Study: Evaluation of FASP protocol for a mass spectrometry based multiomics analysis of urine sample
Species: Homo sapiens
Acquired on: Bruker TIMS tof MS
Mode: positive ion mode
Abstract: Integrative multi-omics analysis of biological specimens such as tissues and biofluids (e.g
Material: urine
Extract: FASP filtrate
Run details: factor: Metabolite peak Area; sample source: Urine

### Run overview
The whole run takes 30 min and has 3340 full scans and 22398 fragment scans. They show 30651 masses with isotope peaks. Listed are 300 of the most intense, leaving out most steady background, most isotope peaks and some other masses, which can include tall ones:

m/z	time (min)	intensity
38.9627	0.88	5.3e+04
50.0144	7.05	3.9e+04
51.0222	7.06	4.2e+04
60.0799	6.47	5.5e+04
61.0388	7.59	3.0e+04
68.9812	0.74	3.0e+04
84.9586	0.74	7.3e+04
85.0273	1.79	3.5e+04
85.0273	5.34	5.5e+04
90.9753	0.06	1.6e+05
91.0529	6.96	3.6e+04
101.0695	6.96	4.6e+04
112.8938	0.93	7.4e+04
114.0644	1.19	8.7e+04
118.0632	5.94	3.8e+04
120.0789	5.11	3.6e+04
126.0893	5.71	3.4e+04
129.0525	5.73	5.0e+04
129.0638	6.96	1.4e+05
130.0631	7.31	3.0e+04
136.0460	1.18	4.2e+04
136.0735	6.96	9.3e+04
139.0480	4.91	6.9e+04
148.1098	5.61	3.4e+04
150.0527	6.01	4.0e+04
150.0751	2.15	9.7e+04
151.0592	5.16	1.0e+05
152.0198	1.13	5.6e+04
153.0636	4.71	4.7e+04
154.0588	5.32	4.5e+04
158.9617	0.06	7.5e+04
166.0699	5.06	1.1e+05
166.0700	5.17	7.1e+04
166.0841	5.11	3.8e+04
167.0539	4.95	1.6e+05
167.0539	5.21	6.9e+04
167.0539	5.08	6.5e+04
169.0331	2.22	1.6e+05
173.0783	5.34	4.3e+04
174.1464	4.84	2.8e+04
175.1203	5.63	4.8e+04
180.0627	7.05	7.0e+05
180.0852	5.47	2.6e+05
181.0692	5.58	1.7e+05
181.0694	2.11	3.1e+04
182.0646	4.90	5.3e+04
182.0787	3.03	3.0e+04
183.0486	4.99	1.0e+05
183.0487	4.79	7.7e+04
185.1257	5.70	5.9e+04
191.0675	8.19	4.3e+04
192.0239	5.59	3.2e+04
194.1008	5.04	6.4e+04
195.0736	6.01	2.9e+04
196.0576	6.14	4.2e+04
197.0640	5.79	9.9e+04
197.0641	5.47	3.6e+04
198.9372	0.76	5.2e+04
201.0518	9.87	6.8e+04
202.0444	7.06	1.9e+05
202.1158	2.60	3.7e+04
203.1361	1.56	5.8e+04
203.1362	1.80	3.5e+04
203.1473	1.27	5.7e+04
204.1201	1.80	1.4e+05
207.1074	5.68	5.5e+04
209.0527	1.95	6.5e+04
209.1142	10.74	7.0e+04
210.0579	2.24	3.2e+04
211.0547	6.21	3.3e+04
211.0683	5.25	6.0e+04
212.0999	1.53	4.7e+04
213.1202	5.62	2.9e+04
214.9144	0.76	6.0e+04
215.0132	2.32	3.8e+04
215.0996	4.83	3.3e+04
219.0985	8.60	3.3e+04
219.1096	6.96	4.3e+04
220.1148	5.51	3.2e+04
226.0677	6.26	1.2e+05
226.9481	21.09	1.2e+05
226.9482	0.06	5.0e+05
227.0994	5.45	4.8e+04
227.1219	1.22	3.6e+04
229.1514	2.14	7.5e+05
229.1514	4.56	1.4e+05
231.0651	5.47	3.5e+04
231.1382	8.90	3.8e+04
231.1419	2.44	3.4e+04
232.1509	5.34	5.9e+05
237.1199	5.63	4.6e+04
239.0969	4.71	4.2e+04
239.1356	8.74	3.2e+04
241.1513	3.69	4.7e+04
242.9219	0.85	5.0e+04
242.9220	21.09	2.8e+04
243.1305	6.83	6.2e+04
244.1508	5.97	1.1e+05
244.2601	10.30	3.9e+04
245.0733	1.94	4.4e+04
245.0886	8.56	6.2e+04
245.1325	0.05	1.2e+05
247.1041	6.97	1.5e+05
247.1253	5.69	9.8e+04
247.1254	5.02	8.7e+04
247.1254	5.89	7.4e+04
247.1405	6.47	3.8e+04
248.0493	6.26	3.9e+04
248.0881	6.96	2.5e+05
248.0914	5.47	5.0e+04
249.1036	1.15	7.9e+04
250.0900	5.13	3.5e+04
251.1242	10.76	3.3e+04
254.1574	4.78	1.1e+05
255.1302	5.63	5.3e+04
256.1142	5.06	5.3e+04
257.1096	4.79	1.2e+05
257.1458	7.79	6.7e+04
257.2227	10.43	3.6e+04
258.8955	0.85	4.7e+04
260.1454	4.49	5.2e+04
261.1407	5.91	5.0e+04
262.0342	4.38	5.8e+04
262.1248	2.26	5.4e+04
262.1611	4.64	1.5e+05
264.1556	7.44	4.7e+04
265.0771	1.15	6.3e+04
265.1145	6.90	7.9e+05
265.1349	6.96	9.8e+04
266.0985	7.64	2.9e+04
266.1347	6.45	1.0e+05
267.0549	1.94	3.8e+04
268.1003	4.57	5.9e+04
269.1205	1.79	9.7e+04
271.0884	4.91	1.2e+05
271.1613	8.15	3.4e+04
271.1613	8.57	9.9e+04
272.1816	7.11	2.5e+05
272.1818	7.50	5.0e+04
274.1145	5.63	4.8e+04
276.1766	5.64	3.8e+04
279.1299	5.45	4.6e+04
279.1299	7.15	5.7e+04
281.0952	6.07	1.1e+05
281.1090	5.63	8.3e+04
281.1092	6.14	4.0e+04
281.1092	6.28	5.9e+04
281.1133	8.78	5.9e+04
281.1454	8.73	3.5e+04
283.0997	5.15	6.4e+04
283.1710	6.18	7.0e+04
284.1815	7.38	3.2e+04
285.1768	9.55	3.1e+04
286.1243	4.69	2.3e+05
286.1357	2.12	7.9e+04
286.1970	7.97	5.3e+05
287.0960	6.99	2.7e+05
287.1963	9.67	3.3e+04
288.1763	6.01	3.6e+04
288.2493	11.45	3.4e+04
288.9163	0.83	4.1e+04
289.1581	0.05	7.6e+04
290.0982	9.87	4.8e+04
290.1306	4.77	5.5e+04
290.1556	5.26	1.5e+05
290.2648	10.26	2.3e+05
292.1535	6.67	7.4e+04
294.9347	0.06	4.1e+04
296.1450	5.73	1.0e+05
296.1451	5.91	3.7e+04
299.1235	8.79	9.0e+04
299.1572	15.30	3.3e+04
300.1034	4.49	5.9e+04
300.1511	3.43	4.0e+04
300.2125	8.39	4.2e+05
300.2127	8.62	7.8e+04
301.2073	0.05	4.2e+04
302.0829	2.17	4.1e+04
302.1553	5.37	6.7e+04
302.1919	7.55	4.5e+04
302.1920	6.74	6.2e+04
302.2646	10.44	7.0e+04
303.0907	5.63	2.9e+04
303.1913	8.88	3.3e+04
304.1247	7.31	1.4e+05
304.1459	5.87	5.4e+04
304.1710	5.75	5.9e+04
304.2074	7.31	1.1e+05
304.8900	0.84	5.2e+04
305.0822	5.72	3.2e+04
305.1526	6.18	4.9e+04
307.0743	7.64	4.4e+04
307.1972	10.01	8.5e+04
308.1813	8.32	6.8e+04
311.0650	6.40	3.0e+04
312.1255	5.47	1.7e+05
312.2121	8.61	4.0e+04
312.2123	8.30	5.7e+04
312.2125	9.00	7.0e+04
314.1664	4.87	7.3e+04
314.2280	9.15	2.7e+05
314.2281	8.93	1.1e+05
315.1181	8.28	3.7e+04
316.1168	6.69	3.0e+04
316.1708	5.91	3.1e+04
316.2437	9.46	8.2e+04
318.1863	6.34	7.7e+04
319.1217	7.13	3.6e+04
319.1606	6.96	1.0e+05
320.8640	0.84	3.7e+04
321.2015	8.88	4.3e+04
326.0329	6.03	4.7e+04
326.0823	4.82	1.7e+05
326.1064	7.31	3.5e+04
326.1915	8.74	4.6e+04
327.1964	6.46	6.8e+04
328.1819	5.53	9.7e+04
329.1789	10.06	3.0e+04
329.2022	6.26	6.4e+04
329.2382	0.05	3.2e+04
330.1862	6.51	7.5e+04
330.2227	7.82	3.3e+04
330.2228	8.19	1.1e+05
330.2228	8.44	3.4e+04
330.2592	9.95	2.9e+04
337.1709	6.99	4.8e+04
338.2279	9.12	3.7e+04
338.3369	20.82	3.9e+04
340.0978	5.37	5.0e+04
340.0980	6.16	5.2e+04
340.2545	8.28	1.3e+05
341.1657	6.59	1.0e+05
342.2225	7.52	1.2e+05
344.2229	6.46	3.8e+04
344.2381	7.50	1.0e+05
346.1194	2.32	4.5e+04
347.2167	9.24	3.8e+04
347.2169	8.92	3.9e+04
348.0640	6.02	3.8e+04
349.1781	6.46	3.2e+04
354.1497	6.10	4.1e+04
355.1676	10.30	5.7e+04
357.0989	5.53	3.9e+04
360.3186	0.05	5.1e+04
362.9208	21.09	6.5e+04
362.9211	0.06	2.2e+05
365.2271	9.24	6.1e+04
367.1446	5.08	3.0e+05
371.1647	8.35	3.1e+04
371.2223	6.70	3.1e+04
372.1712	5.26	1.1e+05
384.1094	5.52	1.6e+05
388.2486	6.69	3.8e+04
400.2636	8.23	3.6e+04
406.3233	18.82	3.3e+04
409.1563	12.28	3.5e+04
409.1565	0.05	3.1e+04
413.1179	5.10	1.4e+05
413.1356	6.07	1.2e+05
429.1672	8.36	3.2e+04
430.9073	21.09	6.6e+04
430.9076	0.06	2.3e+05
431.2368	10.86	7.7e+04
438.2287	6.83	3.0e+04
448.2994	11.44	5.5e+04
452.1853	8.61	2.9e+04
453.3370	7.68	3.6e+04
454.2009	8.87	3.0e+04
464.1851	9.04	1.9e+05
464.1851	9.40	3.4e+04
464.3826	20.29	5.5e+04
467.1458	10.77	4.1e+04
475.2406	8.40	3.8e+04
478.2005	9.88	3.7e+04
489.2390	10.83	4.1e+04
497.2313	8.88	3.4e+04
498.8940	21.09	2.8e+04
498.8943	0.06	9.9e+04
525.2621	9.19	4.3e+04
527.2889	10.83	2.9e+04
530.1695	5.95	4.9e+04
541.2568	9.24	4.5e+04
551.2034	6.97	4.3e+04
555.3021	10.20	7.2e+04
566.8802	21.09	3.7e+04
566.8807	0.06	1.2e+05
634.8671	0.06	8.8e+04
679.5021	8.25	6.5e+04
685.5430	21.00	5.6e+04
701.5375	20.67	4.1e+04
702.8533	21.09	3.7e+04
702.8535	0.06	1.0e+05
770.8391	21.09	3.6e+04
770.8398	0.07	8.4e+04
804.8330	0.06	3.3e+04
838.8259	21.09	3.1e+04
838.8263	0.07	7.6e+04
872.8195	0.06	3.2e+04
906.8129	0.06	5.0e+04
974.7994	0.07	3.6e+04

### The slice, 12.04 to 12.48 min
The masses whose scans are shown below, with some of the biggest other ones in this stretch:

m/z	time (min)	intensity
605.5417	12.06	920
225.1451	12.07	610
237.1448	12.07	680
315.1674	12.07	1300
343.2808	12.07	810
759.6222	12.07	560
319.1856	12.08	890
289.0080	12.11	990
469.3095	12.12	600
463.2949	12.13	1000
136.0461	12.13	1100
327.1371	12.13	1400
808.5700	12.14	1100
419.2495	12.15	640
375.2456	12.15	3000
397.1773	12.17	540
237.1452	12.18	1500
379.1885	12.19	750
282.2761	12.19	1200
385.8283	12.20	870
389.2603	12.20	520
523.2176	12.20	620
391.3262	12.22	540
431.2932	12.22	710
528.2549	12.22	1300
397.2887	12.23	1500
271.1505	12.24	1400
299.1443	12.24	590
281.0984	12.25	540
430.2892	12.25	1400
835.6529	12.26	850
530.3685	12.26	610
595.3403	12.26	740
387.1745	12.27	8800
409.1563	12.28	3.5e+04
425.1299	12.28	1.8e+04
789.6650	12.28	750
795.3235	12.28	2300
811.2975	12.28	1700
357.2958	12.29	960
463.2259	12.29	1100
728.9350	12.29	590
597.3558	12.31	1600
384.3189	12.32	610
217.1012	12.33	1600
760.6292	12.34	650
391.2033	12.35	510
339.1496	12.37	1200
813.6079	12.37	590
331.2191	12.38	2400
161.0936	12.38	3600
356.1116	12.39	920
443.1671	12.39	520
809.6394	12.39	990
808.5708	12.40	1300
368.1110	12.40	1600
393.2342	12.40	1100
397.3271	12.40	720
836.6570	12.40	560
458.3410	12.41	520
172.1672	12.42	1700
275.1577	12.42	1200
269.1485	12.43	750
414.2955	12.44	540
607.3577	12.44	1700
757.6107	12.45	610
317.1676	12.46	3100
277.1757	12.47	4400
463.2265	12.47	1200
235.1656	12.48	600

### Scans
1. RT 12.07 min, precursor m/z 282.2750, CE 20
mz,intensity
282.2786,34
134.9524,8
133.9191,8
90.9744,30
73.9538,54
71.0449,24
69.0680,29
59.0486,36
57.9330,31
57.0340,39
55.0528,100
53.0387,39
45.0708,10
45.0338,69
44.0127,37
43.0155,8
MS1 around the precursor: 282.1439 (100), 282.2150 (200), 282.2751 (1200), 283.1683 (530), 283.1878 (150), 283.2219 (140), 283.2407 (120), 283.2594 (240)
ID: Tentative composition C18H36NO+. May be an in-source fragment. (p = 0.63)

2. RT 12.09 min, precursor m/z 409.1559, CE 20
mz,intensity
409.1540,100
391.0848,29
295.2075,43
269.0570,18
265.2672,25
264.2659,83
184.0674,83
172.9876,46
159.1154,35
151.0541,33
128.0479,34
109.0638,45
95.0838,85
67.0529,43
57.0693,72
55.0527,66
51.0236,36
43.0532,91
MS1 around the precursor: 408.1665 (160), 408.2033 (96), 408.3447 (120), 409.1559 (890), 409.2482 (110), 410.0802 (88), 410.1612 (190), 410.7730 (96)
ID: Low-mass fragments fit 57.0693 C4H9+, 55.0527 C4H7+, 51.0236 C4H3+, 43.0532 C3H7+.

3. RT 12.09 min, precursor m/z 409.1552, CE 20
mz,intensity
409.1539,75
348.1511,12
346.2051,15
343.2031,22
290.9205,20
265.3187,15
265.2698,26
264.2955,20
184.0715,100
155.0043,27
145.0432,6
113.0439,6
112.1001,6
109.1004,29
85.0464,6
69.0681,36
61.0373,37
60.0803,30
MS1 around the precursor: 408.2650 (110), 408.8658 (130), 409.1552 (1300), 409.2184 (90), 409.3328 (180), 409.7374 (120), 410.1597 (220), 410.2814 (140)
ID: Low-mass fragments fit 69.0681 C5H9+, 60.0803 C3H10N+.

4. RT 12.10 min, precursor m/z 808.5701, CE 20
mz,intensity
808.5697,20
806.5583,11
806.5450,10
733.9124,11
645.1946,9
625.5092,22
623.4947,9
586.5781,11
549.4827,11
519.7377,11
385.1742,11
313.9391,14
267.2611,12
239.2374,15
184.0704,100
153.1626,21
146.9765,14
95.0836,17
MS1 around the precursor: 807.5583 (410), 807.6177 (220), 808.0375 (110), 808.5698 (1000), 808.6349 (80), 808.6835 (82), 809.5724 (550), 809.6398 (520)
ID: Tentative composition C44H84NNaO8P+. (p = 0.85) Likely class: Glycerophospholipids. Another ion of the same compound would help confirm this.

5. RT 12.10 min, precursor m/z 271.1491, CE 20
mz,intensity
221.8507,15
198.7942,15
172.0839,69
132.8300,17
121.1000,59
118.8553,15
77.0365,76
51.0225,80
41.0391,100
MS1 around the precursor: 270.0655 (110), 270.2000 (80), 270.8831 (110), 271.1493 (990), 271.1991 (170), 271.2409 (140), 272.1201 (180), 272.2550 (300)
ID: Low-mass fragments fit 41.0391 C3H5+. Formula candidates: C9H23N2O7+, score 0.23.

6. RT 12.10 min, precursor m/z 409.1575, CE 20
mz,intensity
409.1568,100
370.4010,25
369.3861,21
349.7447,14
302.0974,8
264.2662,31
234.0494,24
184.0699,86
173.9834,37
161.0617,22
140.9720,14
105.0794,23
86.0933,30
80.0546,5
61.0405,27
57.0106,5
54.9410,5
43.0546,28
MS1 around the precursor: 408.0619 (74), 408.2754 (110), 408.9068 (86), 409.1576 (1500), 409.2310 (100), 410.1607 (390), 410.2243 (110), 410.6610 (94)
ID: Low-mass fragments fit 43.0546 C3H7+.

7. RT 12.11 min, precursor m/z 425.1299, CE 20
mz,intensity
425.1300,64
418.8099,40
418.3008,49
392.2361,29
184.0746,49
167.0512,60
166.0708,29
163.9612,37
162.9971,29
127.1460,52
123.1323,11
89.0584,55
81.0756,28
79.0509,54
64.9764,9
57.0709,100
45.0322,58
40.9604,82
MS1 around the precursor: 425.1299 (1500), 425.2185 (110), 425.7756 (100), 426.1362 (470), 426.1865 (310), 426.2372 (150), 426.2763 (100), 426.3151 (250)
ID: Low-mass fragments fit 127.1460 C9H19+, 89.0584 C4H9O2+, 57.0709 C4H9+, 45.0322 C2H5O+. Often a marker: 89.0584 (polyethylene glycol unit); isomers are possible.

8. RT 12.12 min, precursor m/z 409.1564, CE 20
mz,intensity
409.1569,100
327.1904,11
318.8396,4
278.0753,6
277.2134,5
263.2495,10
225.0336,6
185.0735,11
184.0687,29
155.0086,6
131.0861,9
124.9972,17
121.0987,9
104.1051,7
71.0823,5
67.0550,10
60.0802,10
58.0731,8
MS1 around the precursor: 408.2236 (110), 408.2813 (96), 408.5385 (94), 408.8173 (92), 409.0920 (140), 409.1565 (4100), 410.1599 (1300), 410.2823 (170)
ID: Tentative composition C22H26NaO6+. This scan alone may not settle the call.

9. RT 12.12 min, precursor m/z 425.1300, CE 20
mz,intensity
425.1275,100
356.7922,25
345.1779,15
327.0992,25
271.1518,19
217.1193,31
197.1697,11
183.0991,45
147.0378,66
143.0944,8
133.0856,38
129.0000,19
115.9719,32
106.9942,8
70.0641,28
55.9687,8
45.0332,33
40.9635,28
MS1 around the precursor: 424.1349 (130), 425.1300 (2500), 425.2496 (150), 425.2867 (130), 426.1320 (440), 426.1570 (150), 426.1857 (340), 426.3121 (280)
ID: Comes out with scan 8, and together they fit one molecule, C22H26O6, as [M+Na]+ there and [M+K]+ here. Going by this scan only: Low-mass fragments fit 70.0641 C4H8N+, 45.0332 C2H5O+. Often a marker: 70.0641 (proline immonium); isomers are possible.

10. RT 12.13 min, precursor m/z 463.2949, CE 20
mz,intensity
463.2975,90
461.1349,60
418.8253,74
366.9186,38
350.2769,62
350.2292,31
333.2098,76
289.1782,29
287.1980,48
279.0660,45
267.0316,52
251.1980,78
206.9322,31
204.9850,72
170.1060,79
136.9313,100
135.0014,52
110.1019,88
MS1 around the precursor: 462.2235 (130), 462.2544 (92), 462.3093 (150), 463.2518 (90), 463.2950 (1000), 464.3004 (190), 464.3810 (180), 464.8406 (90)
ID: Unknown.

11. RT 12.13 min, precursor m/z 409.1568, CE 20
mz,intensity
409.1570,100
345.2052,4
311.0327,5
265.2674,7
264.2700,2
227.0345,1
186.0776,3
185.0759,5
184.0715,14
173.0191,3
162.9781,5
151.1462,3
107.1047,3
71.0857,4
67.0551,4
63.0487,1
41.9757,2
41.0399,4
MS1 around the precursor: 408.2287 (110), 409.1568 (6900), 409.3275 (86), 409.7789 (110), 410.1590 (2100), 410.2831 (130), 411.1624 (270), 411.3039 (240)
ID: Low-mass fragments fit 71.0857 C5H11+, 67.0551 C5H7+, 41.0399 C3H5+.

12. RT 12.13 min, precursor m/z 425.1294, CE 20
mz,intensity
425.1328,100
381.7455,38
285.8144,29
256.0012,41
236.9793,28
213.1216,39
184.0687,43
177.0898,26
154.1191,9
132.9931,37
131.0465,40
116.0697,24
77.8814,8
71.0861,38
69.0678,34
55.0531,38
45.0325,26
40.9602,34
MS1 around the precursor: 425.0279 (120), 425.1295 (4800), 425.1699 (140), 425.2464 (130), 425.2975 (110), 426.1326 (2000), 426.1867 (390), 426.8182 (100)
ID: Appears at about the same time as scan 8, and the two masses fit one molecule, C22H26O6, as [M+Na]+ there and [M+K]+ here. From this scan alone: Low-mass fragments fit 116.0697 C5H10NO2+, 71.0861 C5H11+, 69.0678 C5H9+, 55.0531 C4H7+, 45.0325 C2H5O+.

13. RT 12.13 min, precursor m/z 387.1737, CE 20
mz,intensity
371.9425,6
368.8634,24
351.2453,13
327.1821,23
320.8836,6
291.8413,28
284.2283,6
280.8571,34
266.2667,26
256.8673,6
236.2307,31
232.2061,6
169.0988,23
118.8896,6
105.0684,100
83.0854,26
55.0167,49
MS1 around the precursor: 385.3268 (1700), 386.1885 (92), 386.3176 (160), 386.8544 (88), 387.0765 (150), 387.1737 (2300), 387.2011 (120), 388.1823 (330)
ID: Appears at about the same time as scan 8, and together they fit one molecule, C22H26O6, as [M+Na]+ there and [M+H]+ here. The ion is then C22H27O6+.
Possible structures for C22H26O6 [M+H]+ (probability):
- Cc1ccc(C2OC3COC(c4ccc(C)cc4)OC3C(C(O)CO)O2)cc1 (0.46)
- Cc1ccc(C2OCC(C3OC(c4ccc(C)cc4)OC3C(O)CO)O2)cc1 (0.05)
- Cc1ccc(C2OCC(C(O)C(O)C3COC(c4ccc(C)cc4)O3)O2)cc1 (0.03)
- none of these (0.46)

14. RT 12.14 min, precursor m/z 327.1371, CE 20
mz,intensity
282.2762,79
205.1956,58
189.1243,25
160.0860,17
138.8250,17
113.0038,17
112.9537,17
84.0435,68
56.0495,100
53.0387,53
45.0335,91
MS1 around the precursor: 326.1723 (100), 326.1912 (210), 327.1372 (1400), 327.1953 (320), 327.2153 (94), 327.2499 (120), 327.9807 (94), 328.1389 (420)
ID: Low-mass fragments fit 56.0495 C3H6N+, 45.0335 C2H5O+.

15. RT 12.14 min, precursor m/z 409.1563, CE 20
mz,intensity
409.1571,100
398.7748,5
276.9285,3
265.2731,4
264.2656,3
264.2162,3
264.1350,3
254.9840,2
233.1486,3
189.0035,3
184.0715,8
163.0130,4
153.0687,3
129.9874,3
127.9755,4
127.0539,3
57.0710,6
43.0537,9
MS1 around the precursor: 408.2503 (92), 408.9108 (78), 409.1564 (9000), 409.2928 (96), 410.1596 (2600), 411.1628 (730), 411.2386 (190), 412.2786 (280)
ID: Elutes with scan 13, and the two masses fit one molecule, C22H26O6, as [M+H]+ there and [M+Na]+ here. Going by this scan only: Low-mass fragments fit 57.0710 C4H9+, 43.0537 C3H7+.

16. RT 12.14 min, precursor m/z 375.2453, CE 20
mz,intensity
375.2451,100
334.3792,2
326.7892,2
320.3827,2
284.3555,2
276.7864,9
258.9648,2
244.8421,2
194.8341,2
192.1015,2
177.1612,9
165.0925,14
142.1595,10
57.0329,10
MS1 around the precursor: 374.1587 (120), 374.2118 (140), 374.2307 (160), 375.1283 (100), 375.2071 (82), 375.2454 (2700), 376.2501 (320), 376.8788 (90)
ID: Low-mass fragments fit 142.1595 C9H20N+, 57.0329 C3H5O+.

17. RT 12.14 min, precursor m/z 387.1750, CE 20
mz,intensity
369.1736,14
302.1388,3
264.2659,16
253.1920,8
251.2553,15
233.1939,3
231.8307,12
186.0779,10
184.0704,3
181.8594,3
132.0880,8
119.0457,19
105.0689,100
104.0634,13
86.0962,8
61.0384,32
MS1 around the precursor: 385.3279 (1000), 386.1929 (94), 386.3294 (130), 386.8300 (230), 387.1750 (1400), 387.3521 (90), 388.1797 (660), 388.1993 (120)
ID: Appears at about the same time as scan 8, and the two masses fit one molecule, C22H26O6, as [M+Na]+ there and [M+H]+ here. The ion is then C22H27O6+.

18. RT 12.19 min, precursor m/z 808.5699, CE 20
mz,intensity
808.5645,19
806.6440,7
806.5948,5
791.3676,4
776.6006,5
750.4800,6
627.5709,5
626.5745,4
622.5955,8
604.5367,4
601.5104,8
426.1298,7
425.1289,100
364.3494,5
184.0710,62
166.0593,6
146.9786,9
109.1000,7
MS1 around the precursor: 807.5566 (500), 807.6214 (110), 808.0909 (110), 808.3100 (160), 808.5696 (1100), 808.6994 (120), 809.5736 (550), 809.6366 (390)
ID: Tentative composition C44H84NNaO8P+. Another ion of the same compound would help confirm this.

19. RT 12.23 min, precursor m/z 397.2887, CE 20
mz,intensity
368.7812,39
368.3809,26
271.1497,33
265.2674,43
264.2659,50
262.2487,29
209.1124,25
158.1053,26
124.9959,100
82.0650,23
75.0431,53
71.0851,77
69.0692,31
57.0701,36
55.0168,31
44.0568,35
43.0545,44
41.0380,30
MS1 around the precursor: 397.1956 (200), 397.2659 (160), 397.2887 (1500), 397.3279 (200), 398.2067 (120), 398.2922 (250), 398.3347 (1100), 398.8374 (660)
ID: Low-mass fragments fit 75.0431 C3H7O2+, 71.0851 C5H11+, 57.0701 C4H9+, 55.0168 C3H3O+, 43.0545 C3H7+.

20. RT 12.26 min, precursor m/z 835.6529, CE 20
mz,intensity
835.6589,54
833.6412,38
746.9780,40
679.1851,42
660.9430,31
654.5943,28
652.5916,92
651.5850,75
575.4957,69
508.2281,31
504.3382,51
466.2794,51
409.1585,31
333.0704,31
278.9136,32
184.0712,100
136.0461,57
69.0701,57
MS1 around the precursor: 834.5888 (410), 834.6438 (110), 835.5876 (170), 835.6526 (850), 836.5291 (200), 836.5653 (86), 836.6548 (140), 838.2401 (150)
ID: Tentative composition C47H93N2NaO6P+. Another ion of the same compound would help confirm this.

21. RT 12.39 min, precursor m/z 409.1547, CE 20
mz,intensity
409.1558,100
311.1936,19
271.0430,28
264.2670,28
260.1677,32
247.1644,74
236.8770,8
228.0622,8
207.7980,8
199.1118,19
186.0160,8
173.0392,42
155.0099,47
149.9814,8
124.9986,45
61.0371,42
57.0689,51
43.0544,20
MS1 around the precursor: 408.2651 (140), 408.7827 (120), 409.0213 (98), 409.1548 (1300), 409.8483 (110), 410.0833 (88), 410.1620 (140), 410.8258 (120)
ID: This mass peaks at the same time as that of scan 13, and the two masses fit one molecule, C22H26O6, as [M+H]+ there and [M+Na]+ here. The ion is then C22H26NaO6+.

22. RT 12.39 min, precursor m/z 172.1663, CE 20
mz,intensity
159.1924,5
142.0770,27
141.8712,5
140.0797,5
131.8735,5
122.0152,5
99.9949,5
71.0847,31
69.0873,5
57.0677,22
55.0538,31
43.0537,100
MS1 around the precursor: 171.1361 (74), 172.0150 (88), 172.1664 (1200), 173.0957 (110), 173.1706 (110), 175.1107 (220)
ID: Tentative composition C10H22NO+. This scan alone may not settle the call. (p = 0.82)

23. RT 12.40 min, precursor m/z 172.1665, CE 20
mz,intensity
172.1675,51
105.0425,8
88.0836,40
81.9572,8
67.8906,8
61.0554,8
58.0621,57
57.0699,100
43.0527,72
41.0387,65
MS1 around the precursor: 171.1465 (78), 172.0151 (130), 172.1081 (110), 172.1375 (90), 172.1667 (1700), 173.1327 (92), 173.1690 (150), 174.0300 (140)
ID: Tentative composition C10H22NO+. This scan alone may not settle the call. (p = 0.86)

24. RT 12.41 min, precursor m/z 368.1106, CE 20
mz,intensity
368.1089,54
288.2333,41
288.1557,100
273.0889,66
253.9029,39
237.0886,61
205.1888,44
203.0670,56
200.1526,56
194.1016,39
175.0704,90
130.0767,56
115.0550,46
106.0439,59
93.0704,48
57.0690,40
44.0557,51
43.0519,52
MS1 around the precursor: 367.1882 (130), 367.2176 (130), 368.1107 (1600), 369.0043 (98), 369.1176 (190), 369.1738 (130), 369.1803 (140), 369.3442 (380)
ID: Losses from the precursor: SO3 to 288.1557. Low-mass fragments fit 93.0704 C7H9+, 57.0690 C4H9+. Formula candidates: C12H22N3O8S+, score 0.10.

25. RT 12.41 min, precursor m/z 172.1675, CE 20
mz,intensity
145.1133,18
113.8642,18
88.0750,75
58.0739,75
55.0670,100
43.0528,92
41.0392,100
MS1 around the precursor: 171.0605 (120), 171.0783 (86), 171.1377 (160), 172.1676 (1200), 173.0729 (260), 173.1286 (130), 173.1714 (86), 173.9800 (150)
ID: Tentative composition C10H22NO+. This scan alone may not settle the call. (p = 0.86).
Possible structures for C10H21NO [M+H]+ (probability):
- WS-23, CNC(=O)C(C)(C(C)C)C(C)C (0.14)
- none of these (0.86)

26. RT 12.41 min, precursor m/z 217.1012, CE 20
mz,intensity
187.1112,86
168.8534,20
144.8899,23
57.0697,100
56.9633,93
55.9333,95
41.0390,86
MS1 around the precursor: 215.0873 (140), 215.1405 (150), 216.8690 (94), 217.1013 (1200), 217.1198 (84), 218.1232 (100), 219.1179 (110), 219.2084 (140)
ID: Low-mass fragments fit 57.0697 C4H9+, 41.0390 C3H5+.

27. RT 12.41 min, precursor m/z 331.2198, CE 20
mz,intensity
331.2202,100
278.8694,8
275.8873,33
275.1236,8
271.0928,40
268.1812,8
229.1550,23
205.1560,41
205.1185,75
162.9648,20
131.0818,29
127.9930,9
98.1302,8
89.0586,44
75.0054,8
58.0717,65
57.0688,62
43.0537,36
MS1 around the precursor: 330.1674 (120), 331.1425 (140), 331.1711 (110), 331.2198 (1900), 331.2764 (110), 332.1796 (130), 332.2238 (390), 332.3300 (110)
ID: Low-mass fragments fit 89.0586 C4H9O2+, 57.0688 C4H9+, 43.0537 C3H7+. Often a marker: 89.0586 (polyethylene glycol unit); isomers are possible.

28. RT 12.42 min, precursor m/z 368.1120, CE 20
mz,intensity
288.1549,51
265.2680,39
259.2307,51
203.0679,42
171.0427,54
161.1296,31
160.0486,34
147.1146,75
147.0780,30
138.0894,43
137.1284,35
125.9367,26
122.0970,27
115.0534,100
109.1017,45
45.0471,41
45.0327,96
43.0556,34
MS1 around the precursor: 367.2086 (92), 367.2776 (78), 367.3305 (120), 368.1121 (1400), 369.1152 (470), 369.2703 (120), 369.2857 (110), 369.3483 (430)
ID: Losses from the precursor: SO3 to 288.1549. Low-mass fragments fit 122.0970 C8H12N+, 109.1017 C8H13+, 45.0327 C2H5O+, 43.0556 C3H7+.

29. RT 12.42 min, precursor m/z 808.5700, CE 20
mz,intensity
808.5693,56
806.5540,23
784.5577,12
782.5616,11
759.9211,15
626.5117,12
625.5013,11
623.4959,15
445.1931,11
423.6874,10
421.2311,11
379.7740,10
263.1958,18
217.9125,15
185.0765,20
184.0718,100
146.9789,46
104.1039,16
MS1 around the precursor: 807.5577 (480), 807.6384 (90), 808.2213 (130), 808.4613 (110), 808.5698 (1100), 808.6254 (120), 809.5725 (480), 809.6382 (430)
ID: Tentative composition C44H84NNaO8P+. Another ion of the same compound would help confirm this. (p = 0.67)

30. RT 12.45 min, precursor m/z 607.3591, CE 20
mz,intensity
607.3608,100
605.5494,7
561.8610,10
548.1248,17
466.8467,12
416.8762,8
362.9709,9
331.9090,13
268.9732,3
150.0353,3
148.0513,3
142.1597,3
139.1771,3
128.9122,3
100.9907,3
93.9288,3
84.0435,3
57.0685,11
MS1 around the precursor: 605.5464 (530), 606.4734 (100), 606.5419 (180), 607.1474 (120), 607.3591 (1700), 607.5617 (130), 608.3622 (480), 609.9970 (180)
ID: Low-mass fragments fit 142.1597 C9H20N+, 57.0685 C4H9+.

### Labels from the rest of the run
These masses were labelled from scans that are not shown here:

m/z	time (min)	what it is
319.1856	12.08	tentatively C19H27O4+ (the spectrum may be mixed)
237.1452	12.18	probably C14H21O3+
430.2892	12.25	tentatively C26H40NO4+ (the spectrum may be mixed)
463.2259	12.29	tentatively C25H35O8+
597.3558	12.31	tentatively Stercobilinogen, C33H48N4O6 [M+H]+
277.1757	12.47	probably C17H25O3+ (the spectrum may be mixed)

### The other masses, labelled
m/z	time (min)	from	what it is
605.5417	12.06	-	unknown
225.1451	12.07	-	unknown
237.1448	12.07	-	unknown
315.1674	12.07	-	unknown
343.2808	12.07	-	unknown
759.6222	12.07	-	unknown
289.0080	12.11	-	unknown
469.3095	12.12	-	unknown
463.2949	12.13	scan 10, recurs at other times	unknown (perhaps background, or a peak's tail)
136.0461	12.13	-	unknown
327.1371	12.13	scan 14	unknown
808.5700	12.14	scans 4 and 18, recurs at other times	tentatively C44H84NNaO8P+ (perhaps background, or a peak's tail)
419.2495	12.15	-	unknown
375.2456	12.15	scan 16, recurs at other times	unknown (perhaps background, or a peak's tail)
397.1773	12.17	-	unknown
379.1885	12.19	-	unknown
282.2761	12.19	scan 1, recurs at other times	tentatively C18H36NO+ (perhaps background, or a peak's tail)
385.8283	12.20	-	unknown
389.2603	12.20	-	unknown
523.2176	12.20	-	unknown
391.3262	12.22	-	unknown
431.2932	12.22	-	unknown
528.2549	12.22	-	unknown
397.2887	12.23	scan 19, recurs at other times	unknown (perhaps background, or a peak's tail)
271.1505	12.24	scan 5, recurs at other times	unknown (perhaps background, or a peak's tail)
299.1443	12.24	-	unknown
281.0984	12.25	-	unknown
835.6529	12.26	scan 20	tentatively C47H93N2NaO6P+
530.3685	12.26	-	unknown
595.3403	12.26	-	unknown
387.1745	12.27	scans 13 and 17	probably C22H26O6 [M+H]+
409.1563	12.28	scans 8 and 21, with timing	probably [M+Na]+ of the molecule that gives 387.1745 (C22H26O6)
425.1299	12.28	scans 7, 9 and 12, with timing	probably [M+K]+ of the molecule that gives 387.1745 (C22H26O6)
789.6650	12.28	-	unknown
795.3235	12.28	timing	probably [2M+Na]+ of the molecule that gives 387.1745 (C22H26O6)
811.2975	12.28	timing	probably [2M+K]+ of the molecule that gives 387.1745 (C22H26O6)
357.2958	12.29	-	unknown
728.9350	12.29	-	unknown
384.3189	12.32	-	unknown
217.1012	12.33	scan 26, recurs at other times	unknown (perhaps background, or a peak's tail)
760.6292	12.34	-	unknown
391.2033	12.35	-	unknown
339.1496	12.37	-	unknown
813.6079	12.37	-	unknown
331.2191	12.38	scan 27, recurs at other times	unknown (perhaps background, or a peak's tail)
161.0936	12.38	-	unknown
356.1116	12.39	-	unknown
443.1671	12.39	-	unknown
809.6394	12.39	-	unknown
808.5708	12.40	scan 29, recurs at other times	tentatively C44H84NNaO8P+ (perhaps background, or a peak's tail)
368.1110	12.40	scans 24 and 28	unknown
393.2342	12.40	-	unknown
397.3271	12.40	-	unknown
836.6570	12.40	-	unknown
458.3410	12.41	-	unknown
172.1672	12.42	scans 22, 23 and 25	tentatively C10H22NO+
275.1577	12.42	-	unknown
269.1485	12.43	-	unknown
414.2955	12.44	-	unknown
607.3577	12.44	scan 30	unknown
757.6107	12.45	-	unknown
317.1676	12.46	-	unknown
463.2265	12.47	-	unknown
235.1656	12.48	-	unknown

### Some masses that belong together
- At 12.27 min, 5 masses probably come from one molecule, C22H26O6: 387.1745 [M+H]+, 409.1563 [M+Na]+, 425.1299 [M+K]+, 795.3235 [2M+Na]+ and 811.2975 [2M+K]+.